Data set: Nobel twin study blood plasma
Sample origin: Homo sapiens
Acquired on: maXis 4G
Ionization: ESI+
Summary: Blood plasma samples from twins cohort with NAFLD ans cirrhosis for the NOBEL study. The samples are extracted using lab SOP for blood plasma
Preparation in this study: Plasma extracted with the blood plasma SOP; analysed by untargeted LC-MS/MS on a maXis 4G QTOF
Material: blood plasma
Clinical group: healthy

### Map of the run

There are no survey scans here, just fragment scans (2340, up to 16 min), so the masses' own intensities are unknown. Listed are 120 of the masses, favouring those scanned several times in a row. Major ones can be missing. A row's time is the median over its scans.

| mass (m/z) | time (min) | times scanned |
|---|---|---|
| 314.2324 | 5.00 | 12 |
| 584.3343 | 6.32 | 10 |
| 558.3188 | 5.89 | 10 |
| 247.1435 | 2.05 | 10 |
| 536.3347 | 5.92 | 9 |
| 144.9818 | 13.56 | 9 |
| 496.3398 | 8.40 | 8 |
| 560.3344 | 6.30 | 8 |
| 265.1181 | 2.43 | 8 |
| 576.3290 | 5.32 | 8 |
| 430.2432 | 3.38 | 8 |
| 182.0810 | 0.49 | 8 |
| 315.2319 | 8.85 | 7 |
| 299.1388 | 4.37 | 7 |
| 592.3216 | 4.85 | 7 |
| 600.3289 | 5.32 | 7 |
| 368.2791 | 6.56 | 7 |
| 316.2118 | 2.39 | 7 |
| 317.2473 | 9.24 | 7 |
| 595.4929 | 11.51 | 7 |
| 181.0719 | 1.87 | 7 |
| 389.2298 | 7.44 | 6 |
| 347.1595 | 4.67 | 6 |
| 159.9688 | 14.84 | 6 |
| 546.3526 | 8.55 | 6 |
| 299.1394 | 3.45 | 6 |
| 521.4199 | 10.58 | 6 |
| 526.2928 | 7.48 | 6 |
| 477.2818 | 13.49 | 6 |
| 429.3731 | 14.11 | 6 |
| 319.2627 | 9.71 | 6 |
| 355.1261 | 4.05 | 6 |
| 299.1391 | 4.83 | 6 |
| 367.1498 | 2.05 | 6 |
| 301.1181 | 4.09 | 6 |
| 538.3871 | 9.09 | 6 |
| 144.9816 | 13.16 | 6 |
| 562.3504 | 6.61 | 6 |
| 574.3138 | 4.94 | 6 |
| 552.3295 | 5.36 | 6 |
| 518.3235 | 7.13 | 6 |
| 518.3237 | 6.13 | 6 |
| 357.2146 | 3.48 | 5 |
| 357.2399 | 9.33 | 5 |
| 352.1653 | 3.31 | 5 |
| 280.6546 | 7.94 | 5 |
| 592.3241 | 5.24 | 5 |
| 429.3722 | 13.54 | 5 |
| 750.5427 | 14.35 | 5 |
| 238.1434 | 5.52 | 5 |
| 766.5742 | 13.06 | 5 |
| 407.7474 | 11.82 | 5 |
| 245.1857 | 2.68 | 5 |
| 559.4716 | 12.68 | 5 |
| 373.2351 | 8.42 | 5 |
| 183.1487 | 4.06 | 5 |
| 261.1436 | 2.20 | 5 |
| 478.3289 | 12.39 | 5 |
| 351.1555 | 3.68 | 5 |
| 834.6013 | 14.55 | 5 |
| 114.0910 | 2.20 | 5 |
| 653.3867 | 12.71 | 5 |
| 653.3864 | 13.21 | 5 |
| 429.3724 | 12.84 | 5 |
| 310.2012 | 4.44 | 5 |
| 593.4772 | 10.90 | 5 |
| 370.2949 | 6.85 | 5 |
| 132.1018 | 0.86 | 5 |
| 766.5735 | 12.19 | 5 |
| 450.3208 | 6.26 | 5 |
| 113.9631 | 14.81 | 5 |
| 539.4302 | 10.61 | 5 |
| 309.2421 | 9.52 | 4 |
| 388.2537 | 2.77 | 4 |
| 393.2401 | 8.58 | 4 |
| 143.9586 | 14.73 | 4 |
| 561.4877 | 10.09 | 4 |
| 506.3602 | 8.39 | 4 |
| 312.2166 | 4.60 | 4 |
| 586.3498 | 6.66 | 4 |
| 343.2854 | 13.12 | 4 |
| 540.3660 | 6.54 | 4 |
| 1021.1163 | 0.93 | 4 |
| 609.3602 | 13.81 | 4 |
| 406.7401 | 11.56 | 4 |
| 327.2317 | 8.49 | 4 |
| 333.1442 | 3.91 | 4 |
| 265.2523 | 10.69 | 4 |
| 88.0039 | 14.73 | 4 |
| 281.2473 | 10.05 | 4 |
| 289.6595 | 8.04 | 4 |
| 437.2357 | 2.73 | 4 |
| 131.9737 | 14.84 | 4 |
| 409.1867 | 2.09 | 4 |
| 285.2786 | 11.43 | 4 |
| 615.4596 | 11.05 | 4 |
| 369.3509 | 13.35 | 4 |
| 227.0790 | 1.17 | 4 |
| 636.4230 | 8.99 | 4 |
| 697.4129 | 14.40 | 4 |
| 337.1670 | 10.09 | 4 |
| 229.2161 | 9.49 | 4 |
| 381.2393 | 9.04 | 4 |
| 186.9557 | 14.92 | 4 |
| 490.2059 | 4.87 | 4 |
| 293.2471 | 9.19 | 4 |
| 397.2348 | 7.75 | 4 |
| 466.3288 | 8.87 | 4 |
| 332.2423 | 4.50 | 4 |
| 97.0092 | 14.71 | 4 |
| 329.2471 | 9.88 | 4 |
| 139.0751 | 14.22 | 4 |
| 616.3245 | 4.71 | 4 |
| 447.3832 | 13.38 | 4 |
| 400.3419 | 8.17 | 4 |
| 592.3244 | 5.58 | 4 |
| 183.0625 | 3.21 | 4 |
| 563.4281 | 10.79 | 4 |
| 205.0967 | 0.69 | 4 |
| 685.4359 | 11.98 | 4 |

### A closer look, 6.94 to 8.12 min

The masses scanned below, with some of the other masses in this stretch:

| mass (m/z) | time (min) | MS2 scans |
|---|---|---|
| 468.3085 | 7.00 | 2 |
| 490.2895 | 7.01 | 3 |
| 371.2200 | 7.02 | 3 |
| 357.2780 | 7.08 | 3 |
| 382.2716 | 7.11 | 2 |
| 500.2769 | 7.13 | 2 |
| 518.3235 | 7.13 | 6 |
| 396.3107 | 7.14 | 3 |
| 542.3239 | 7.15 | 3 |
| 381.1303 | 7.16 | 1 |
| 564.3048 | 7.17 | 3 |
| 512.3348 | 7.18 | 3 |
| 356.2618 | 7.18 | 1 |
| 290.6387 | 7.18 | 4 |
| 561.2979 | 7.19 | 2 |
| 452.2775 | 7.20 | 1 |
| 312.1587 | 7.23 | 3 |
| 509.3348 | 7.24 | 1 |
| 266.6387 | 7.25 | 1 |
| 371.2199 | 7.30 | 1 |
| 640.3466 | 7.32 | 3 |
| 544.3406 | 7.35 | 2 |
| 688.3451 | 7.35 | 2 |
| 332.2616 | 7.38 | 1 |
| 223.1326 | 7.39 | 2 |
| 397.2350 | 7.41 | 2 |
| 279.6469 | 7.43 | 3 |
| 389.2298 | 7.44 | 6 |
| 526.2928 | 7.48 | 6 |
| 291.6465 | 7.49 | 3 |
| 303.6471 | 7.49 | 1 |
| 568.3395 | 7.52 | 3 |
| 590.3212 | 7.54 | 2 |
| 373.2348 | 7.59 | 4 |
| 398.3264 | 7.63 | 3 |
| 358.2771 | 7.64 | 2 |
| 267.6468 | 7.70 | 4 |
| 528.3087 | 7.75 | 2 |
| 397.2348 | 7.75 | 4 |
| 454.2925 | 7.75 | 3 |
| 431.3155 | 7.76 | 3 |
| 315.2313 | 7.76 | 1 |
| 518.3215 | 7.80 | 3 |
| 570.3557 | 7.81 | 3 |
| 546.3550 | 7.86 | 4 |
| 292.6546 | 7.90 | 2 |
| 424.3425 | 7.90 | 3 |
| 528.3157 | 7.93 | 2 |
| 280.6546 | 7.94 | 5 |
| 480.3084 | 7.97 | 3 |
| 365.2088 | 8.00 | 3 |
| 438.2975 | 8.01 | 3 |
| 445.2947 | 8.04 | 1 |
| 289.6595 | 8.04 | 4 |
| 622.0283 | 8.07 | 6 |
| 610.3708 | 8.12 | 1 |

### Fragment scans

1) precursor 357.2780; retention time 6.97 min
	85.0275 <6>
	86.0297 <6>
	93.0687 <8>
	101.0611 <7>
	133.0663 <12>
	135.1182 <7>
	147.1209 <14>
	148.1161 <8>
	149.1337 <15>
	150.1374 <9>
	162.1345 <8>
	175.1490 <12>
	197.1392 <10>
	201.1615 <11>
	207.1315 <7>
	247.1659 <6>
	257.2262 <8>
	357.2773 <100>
Tentative composition C24H37O2+.

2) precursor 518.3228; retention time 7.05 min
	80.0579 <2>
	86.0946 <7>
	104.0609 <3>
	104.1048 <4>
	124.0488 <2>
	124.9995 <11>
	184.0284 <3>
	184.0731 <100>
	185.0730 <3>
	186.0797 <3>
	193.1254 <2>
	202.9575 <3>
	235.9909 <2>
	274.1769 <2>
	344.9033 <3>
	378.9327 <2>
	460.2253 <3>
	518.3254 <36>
Tentatively the lipid LPC 18:3 (C26H48NO7P, [M+H]+). A better scan would help confirm this.
Peaks:
- 124.9995: C2H6O4P+
- 518.3254: precursor

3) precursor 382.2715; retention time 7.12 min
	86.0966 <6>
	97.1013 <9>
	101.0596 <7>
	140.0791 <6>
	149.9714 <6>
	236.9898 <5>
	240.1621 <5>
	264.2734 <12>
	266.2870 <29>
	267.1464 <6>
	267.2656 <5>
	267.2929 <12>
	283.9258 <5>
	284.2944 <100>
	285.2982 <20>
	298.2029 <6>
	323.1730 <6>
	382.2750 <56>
Tentatively the lipid SPBP 18:0;O2 (C18H40NO5P, [M+H]+).
Peaks:
- 86.0966: C5H12N+
- 97.1013: C7H13+
- 101.0596: C5H9O2+
- 284.2944: C18H38NO+
- 382.2750: precursor

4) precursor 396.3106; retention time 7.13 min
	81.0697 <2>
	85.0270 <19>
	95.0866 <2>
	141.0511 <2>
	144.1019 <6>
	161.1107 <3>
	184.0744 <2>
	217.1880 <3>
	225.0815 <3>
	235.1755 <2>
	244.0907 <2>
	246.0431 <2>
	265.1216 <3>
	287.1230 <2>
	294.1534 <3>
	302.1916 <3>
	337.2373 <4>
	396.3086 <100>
[M+H]+ of CAR 16:2, C23H41NO4 (rule-based lipid annotation).
Peaks:
- 81.0697: C6H9+
- 144.1019: C7H14NO2+
- 337.2373: C20H33O4+
- 396.3086: precursor

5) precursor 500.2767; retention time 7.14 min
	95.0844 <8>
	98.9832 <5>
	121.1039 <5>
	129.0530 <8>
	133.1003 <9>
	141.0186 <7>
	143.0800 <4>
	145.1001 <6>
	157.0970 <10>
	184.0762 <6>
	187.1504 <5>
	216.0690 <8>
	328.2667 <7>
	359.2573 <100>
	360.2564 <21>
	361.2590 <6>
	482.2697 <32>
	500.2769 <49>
Ion formula C25H43NO7P+; adduct and structure open. Likely class: Glycerophospholipids.
Peaks:
- 95.0844: C7H11+
- 98.9832: H4O4P+
- 133.1003: C10H13+
- 141.0186: C6H5O4+
- 145.1001: C11H13+
- 359.2573: C23H35O3+
- 500.2769: precursor

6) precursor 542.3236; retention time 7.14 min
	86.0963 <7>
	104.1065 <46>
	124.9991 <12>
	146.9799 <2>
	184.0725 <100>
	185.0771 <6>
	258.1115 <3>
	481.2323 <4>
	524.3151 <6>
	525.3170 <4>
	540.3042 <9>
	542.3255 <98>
Likely the lipid LPC 20:5 (C28H48NO7P, [M+H]+).
Peaks:
- 86.0963: C5H12N+
- 104.1065: C5H14NO+
- 124.9991: C2H6O4P+
- 542.3255: precursor

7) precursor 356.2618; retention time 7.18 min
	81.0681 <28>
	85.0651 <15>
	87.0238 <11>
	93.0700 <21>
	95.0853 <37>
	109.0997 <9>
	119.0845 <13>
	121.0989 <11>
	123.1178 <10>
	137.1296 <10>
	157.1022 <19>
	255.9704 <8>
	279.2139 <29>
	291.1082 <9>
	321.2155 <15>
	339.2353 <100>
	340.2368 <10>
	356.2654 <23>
Tentative composition C20H38NO2S+. A better scan would help confirm this.
Peaks:
- 85.0651: C5H9O+
- 93.0700: C7H9+
- 95.0853: C7H11+
- 119.0845: C9H11+
- 279.2139: C18H31S+
- 339.2353: C20H35O2S+

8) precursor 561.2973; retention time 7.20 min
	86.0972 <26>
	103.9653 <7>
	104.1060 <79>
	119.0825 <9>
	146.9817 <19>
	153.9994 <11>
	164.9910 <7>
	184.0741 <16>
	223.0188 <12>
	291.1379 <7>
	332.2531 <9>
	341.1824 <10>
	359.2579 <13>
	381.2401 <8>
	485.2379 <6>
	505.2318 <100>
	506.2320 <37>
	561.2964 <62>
Losses from the precursor: C4H8 to 505.2318. Fragments with one fitting formula: 104.1060 C5H14NO+. No confident formula. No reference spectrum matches.

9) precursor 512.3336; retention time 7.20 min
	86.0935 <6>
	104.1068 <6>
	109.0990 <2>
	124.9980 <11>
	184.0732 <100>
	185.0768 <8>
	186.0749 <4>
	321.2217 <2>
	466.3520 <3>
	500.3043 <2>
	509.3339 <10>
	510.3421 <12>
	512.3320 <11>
Tentatively the lipid LPC 16:0;O (C24H50NO8P, [M+H]+). A better scan would help confirm this.
Peaks:
- 104.1068: C5H14NO+
- 512.3320: precursor

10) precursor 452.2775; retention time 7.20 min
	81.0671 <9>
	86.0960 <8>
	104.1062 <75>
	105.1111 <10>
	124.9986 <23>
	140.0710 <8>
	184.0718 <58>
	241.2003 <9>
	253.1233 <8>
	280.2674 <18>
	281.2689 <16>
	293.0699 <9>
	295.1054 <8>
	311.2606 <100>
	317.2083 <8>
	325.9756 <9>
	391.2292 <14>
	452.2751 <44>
Ion formula C21H43NO7P+; adduct and structure open.
Peaks:
- 86.0960: C5H12N+
- 104.1062: C5H14NO+
- 124.9986: C2H6O4P+
- 140.0710: C7H10NO2+
- 452.2751: precursor

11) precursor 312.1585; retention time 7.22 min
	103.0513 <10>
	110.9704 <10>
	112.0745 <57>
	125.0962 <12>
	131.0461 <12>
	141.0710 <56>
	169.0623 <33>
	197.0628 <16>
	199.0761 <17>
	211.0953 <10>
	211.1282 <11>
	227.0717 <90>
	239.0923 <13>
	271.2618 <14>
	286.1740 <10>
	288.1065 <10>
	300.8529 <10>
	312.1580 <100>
Ion formula C19H22NO3+; adduct and structure open.

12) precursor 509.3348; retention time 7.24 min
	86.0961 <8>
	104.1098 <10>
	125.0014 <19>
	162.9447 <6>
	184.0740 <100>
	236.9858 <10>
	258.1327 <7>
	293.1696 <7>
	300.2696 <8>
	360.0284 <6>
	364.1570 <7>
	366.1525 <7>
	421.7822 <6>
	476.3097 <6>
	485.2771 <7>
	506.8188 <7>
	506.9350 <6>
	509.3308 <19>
Tentative composition C24H50N2O7P+.

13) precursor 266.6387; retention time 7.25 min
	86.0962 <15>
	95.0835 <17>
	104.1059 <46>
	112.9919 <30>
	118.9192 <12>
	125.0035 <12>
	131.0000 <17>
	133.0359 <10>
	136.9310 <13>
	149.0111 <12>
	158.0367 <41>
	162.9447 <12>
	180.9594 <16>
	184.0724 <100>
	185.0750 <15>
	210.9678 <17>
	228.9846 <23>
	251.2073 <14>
No confident formula. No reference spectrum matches.

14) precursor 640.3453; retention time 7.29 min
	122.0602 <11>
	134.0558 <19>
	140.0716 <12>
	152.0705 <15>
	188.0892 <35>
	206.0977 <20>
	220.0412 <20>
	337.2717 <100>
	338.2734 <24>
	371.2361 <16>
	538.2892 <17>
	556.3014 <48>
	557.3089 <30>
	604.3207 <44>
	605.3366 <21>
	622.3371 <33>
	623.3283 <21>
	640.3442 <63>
Ion C29H55NO12P+, likely [M+H]+ of C29H54NO12P; structure open.
Peaks:
- 122.0602: C7H8NO+
- 152.0705: C8H10NO2+
- 337.2717: C21H37O3+
- 538.2892: C28H45NO7P+
- 556.3014: C28H47NO8P+
- 604.3207: C29H51NO10P+
- 640.3442: precursor
Possible structures for C29H54NO12P [M+H]+ (probability):
- 0.23 Hexosyl LPE 18:2, CCCCCC=CCC=CCCCCCCCC(=O)OC(CO)COP(=O)(O)OCCNC1OC(CO)C(O)C(O)C1O
- 0.12 CCCCCC=CCC=CCCCCCCCC(=O)OCC(O)COP(=O)(O)OCCNCC1(O)OCC(O)C(O)C1O
- 0.11 CCCCCC=CCC=CCCCCCCCC(=O)OC(CO)COP(=O)(O)OCCNCC1(O)OCC(O)C(O)C1O
- 0.54 something else

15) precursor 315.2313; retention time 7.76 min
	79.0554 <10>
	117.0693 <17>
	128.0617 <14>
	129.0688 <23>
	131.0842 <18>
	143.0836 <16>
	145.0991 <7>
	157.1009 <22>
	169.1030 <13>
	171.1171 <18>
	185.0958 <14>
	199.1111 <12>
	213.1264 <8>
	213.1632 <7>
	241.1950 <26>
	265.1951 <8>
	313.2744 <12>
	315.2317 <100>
Ion formula C21H31O2+; adduct and structure open.
Peaks:
- 117.0693: C9H9+
- 128.0617: C10H8+•
- 129.0688: C10H9+
- 131.0842: C10H11+
- 157.1009: C12H13+
- 171.1171: C13H15+
- 185.0958: C13H13O+
- 199.1111: C14H15O+
- 213.1264: C15H17O+
- 213.1632: C16H21+
- 241.1950: C18H25+
- 265.1951: C20H25+

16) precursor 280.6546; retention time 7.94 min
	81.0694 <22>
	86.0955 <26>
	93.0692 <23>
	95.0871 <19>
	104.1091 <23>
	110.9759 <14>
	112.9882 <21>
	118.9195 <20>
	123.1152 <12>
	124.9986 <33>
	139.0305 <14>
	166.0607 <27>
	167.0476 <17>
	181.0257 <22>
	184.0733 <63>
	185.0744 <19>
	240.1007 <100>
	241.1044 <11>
Reads as inorganic or metal-containing ion. A better scan would help confirm this.

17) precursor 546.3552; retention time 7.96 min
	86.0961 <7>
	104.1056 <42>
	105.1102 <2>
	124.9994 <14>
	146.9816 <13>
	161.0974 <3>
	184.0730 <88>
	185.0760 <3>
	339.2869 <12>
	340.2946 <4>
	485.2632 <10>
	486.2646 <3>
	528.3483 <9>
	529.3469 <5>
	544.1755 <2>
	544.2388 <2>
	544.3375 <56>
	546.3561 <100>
Ion formula C28H53NO7P+; adduct and structure open. A better scan would help confirm this.

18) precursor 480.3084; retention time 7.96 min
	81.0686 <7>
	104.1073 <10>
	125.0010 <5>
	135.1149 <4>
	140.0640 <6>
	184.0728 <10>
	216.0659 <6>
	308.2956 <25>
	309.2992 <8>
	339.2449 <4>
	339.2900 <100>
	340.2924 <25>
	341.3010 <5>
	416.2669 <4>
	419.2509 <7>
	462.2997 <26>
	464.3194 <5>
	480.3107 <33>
Ion formula C23H47NO7P+; adduct and structure open. Likely class: Glycerophospholipids. A better scan would help confirm this.
Peaks:
- 81.0686: C6H9+
- 104.1073: C5H14NO+
- 339.2900: C21H39O3+
- 480.3107: precursor

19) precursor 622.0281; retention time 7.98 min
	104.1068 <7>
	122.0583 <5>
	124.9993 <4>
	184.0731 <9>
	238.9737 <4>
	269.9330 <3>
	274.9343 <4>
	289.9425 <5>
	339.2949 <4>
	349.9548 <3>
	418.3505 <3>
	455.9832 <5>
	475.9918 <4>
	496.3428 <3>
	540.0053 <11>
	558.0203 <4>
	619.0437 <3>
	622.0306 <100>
Fragments with one fitting formula: 104.1068 C5H14NO+. No confident formula. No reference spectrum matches.

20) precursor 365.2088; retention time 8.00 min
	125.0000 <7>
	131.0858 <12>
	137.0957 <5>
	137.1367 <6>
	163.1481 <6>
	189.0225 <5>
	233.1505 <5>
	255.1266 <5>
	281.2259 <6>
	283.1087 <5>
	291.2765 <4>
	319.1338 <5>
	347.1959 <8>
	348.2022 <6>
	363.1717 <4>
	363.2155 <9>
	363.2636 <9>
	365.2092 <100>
Tentative composition C22H30NaO3+. This ion alone may not settle the call.

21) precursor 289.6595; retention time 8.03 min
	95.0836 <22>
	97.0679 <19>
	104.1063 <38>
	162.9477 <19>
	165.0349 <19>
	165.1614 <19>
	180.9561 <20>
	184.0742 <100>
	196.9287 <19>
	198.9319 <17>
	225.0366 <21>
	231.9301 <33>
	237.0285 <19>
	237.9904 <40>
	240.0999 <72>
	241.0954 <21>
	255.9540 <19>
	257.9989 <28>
No confident formula. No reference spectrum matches.

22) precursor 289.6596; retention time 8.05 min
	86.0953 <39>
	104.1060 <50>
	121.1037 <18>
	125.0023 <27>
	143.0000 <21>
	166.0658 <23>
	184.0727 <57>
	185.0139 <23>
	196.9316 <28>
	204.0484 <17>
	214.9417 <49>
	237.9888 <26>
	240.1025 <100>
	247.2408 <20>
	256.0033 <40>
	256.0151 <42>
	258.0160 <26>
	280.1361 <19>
Fragments with one fitting formula: 86.0953 C5H12N+. No confident formula. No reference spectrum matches.

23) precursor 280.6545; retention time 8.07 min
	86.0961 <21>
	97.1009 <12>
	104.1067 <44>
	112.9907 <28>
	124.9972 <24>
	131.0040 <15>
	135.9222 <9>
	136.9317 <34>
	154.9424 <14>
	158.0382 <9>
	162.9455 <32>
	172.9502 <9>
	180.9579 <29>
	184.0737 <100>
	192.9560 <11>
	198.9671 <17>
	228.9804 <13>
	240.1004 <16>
Reads as inorganic or metal-containing ion.

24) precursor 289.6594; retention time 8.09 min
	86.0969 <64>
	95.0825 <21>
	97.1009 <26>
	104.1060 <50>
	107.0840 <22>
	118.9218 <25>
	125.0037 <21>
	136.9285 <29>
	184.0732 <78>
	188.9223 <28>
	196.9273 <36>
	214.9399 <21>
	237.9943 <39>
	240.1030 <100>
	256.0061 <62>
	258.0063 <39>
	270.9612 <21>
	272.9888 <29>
Fragments with one fitting formula: 86.0969 C5H12N+. No confident formula. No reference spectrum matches.

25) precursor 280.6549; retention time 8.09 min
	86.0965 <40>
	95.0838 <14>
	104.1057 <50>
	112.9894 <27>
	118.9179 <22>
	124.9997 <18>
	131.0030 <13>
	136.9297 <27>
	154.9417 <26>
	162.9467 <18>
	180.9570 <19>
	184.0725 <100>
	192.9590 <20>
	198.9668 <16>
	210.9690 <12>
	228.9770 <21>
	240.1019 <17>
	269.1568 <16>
Reads as inorganic or metal-containing ion. A better scan would help confirm this.

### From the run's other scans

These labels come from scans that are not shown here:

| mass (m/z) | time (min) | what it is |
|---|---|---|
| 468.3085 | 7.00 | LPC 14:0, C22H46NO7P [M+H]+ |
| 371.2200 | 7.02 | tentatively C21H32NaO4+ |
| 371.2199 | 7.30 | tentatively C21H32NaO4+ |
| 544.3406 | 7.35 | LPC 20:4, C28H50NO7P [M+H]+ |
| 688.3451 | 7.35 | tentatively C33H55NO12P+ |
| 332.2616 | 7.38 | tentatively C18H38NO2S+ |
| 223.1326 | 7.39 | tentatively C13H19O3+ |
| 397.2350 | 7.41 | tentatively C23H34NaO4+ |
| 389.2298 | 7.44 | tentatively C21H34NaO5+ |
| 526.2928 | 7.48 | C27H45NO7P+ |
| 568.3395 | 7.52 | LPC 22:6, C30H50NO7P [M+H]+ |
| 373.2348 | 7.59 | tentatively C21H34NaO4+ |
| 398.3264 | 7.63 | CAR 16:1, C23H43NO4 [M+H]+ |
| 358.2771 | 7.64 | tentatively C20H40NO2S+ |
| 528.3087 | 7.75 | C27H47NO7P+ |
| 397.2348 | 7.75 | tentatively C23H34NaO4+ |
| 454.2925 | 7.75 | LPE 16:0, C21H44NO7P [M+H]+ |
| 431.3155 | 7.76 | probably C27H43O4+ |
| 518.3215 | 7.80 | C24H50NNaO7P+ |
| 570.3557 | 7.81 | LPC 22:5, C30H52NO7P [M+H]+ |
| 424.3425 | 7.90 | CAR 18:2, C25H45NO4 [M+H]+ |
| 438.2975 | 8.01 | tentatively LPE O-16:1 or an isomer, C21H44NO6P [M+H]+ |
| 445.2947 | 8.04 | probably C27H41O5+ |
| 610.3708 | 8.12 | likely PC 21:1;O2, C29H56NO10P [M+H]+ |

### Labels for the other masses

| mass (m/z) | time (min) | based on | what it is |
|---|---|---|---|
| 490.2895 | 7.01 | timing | probably [M+Na]+ of the molecule that gives 468.3085 (LPC 14:0) |
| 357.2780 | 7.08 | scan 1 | tentatively C24H37O2+ |
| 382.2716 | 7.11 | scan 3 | tentatively SPBP 18:0;O2, C18H40NO5P [M+H]+ |
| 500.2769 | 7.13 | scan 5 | C25H43NO7P+ |
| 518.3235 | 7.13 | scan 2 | tentatively LPC 18:3, C26H48NO7P [M+H]+ |
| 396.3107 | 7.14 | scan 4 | CAR 16:2, C23H41NO4 [M+H]+ |
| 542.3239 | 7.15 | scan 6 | likely LPC 20:5, C28H48NO7P [M+H]+ |
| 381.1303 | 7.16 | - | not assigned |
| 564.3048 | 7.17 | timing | probably [M+Na]+ of the molecule that gives 542.3239 (likely LPC 20:5) |
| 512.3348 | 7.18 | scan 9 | tentatively LPC 16:0;O, C24H50NO8P [M+H]+ |
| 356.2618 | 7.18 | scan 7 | tentatively C20H38NO2S+ |
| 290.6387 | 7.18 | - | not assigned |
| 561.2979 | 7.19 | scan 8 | not assigned |
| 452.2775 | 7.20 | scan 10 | C21H43NO7P+ |
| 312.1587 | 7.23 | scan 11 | probably C19H22NO3+ |
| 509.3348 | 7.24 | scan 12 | tentatively C24H50N2O7P+ |
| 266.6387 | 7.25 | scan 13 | not assigned |
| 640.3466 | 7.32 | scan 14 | probably C29H54NO12P [M+H]+ |
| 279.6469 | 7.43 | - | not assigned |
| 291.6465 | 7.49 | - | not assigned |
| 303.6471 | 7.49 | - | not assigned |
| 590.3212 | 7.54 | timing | probably [M+Na]+ of the molecule that gives 568.3395 (LPC 22:6) |
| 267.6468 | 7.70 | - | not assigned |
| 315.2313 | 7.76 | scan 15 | C21H31O2+ |
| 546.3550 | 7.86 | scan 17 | probably C28H53NO7P+ |
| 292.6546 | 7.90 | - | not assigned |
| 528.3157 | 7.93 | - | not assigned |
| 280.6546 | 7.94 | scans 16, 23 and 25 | probably an inorganic or metal-containing ion |
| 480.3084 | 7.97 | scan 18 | probably C23H47NO7P+ |
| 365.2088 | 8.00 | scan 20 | tentatively C22H30NaO3+ |
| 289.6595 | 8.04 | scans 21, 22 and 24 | not assigned |
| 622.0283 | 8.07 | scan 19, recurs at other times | not assigned (perhaps background, or a peak's tail) |

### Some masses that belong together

- At 7.00 min, 2 masses probably come from one molecule, LPC 14:0 (C22H46NO7P): 468.3085 [M+H]+ and 490.2895 [M+Na]+.
- At 7.15 min, 2 masses probably come from one molecule, likely LPC 20:5 (C28H48NO7P): 542.3239 [M+H]+ and 564.3048 [M+Na]+.
- At 7.52 min, 2 masses probably come from one molecule, LPC 22:6 (C30H50NO7P): 568.3395 [M+H]+ and 590.3212 [M+Na]+.